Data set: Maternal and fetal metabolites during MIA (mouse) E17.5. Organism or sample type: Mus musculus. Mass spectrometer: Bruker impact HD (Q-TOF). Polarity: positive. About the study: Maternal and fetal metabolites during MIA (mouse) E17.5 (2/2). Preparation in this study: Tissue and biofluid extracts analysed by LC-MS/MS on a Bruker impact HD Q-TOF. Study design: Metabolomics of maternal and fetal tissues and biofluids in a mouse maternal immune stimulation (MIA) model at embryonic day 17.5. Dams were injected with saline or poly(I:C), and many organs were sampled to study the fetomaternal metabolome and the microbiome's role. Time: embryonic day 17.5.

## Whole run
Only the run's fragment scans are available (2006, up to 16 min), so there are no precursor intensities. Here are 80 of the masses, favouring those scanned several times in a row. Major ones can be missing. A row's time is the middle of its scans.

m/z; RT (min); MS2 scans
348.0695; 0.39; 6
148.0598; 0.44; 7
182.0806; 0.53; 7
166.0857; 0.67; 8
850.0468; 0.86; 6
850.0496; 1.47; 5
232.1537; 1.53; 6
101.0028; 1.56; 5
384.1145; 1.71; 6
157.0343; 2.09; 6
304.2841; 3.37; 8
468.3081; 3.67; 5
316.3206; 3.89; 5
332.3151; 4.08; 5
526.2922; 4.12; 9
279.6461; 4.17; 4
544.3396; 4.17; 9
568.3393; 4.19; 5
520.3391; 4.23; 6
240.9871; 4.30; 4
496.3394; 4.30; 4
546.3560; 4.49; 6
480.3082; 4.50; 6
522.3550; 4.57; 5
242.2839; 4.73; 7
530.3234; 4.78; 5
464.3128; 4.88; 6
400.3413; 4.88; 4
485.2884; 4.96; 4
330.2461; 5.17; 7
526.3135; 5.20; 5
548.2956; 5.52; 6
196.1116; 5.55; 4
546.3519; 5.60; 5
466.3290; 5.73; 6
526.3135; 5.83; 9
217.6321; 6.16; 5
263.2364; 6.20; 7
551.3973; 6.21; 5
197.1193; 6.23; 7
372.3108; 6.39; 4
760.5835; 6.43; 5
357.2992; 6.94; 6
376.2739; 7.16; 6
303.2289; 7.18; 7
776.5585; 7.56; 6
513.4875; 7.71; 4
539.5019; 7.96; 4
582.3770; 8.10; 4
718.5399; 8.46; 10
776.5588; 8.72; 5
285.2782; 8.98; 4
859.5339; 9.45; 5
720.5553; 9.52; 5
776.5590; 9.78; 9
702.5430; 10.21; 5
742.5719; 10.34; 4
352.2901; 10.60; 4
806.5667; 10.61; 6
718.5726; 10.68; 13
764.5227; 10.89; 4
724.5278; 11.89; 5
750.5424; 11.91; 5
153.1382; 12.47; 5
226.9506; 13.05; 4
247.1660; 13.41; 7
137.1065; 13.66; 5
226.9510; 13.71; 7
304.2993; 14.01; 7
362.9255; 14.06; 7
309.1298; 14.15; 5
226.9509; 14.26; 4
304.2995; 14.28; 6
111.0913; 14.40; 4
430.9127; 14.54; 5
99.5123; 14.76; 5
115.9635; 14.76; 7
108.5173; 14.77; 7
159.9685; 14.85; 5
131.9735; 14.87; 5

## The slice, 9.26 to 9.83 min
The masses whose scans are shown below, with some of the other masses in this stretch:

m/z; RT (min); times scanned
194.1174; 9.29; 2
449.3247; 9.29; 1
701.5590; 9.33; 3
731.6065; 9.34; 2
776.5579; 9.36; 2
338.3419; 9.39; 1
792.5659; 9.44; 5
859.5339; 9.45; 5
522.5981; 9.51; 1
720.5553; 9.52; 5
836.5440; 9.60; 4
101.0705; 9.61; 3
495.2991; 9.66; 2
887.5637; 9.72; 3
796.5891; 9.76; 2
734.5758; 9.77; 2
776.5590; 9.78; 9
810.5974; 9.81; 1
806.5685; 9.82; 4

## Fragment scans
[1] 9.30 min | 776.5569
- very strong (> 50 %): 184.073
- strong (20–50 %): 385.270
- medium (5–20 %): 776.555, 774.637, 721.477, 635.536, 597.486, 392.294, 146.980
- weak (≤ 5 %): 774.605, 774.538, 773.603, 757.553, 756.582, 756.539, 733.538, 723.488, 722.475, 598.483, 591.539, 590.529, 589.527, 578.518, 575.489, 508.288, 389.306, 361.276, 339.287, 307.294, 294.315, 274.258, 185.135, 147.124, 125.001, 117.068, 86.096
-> Best ion formula, uncertain: C45H79NO7P+. Confidence 0.89. Class: Glycerophospholipids.
Fragment ions:
  184.073 = C5H15NO4P+
  392.294 = C27H38NO+
  635.536 = C43H71O3+
  776.555 = precursor

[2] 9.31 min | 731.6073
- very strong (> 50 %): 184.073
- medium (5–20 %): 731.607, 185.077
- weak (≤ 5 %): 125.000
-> [M+H]+ of SM 36:1;O2, C41H83N2O6P (rule-based lipid annotation).
Fragment ions:
  184.073 = C5H15NO4P+
  731.607 = precursor

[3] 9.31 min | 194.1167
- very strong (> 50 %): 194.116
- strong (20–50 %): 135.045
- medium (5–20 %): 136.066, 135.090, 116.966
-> Best ion formula, uncertain: C11H16NO2+.

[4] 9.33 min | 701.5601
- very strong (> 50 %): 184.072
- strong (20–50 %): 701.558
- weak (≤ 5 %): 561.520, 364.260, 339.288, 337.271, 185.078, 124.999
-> Lipid: SM 34:2;O2 (C39H77N2O6P, [M+H]+). Sum composition; the individual chains are not resolved.
Fragment ions:
  124.999 = C2H6O4P+
  184.072 = C5H15NO4P+
  701.558 = precursor

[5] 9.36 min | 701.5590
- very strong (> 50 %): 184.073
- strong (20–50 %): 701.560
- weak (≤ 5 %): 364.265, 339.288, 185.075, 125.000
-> Lipid: SM 34:2;O2 (C39H77N2O6P, [M+H]+).
Fragment ions:
  184.073 = C5H15NO4P+
  701.560 = precursor

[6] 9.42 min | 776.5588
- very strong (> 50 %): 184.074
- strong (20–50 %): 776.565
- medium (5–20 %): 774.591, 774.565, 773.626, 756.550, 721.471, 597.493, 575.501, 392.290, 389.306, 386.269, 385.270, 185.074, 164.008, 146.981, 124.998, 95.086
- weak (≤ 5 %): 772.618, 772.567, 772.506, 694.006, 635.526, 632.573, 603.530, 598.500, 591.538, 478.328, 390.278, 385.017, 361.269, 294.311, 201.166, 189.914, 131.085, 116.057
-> Best ion formula, uncertain: C45H79NO7P+.
Fragment ions:
  95.086 = C7H11+
  184.074 = C5H15NO4P+
  386.269 = C24H36NO3+
  392.290 = C20H43NO4P+
  575.501 = C37H67O4+
  603.530 = C39H71O4+

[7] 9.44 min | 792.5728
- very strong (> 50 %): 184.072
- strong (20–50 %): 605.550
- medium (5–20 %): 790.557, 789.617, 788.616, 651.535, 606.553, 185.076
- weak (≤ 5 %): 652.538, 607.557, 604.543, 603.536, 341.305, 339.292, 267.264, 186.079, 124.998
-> Best ion formula, uncertain: C42H83NO10P+. The call may need more than this one scan. Confidence 0.57.
Fragment ions:
  184.072 = C5H15NO4P+
  605.550 = C39H73O4+

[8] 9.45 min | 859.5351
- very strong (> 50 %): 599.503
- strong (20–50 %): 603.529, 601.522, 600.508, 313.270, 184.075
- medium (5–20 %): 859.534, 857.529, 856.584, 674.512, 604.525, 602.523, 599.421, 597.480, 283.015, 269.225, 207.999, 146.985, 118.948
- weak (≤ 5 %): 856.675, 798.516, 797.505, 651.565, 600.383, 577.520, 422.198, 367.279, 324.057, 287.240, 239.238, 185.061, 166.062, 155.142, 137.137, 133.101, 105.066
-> Likely formula C45H79O13P ([M+H]+, ion C45H80O13P+). Confidence 0.74. Class: Glycerophospholipids.
Fragment ions:
  133.101 = C10H13+
  269.225 = C20H29+
  283.015 = C15H8O4P+
  599.503 = C39H67O4+
  603.529 = C39H71O4+
  651.565 = C44H75O3+
  859.534 = precursor

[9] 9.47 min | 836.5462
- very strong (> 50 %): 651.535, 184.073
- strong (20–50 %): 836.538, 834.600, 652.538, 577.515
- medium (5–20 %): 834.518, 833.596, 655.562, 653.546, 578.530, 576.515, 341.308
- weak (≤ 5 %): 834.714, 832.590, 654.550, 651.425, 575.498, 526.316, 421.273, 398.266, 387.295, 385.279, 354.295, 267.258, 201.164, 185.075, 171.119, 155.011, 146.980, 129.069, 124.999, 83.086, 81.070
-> Likely formula C46H78NO10P ([M+H]+, ion C46H79NO10P+). Confidence 0.96. Class: Glycerophospholipids.
Fragment ions:
  81.070 = C6H9+
  184.073 = C5H15NO4P+
  577.515 = C37H69O4+
  578.530 = C40H68NO+
  653.546 = C43H73O4+
  655.562 = C43H75O4+
  836.538 = precursor

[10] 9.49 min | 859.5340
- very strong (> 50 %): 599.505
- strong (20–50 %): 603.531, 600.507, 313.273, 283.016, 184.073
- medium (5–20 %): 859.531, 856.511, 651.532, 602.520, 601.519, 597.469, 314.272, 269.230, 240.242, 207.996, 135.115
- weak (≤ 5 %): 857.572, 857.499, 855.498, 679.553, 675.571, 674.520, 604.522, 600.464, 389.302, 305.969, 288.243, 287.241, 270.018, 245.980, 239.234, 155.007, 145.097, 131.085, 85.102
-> Likely formula C45H79O13P ([M+H]+, ion C45H80O13P+). Confidence 0.74.
Fragment ions:
  131.085 = C10H11+
  135.115 = C10H15+
  313.273 = C19H37O3+
  389.302 = C25H41O3+
  597.469 = C35H65O7+
  599.505 = C39H67O4+
  601.519 = C39H69O4+
  603.531 = C39H71O4+
  859.531 = precursor

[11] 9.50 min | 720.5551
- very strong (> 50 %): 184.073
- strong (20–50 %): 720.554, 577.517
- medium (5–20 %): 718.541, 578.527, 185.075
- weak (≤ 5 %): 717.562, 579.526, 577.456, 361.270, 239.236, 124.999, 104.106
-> Level 3: PC 31:0 | C39H78NO8P | [M+H]+.
Fragment ions:
  124.999 = C2H6O4P+
  184.073 = C5H15NO4P+
  577.517 = C37H69O4+
  578.527 = C33H73NO4P+
  720.554 = precursor

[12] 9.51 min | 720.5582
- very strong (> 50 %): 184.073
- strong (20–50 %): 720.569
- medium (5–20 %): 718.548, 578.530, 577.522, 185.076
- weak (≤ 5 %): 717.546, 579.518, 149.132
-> Lipid PC 31:0 (C39H78NO8P, [M+H]+); chains and positions are not fixed. Confidence 0.95.
Fragment ions:
  184.073 = C5H15NO4P+

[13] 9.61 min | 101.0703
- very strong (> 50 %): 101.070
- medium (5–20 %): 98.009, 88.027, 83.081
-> Best ion formula, uncertain: C4H9N2O+.

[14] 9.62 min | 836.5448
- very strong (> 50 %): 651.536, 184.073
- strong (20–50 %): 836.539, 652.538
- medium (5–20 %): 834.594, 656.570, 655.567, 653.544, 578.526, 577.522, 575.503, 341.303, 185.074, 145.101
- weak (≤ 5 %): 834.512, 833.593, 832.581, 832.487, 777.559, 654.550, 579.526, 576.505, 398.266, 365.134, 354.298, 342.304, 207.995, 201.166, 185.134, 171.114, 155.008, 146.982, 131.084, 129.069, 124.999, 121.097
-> The ion is C46H79NO10P+.

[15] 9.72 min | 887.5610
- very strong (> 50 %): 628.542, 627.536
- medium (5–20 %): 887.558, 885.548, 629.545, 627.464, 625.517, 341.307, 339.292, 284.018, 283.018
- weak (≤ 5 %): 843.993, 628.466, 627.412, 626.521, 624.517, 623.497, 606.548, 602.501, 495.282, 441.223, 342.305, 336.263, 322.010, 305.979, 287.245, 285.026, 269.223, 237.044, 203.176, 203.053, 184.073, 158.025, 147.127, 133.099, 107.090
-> Best ion formula, uncertain: C47H84O13P+. This scan alone may not settle the call. Confidence 0.68.
Fragment ions:
  283.018 = C8H12O9P+
  627.536 = C41H71O4+
  628.542 = C41H72O4+•
  887.558 = precursor

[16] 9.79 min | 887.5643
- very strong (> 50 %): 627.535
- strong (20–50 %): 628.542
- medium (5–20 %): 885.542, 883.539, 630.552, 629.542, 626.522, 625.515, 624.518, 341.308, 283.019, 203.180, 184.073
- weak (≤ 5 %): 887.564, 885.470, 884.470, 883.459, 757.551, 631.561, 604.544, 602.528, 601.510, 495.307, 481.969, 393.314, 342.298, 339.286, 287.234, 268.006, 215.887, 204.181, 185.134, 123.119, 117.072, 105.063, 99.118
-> Best ion formula, uncertain: C47H84O13P+. This scan alone may not settle the call. Confidence 0.67.
Fragment ions:
  283.019 = C8H12O9P+
  339.286 = C21H39O3+
  626.522 = C41H70O4+•
  627.535 = C41H71O4+
  628.542 = C41H72O4+•
  630.552 = C41H74O4+•
  631.561 = C41H75O4+
  887.564 = precursor

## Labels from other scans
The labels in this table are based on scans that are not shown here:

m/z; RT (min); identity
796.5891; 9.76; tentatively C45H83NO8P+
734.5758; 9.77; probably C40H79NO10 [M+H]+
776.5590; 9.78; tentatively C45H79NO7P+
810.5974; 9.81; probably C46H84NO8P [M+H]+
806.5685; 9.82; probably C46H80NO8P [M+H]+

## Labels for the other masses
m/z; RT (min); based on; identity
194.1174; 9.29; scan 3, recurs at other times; tentatively C11H16NO2+ (perhaps background, or a peak's tail)
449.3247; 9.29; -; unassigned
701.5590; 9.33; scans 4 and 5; SM 34:2;O2, C39H77N2O6P [M+H]+
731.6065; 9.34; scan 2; SM 36:1;O2, C41H83N2O6P [M+H]+
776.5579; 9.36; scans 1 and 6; tentatively C45H79NO7P+
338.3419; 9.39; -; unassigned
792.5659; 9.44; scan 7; tentatively C42H83NO10P+
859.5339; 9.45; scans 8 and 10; probably C45H79O13P [M+H]+
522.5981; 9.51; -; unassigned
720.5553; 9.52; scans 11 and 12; PC 31:0, C39H78NO8P [M+H]+
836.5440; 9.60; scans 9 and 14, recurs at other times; probably C46H78NO10P [M+H]+ (perhaps background, or a peak's tail)
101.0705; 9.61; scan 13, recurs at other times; tentatively C4H9N2O+ (perhaps background, or a peak's tail)
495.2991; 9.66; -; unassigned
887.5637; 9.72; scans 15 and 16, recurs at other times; tentatively C47H84O13P+ (perhaps background, or a peak's tail)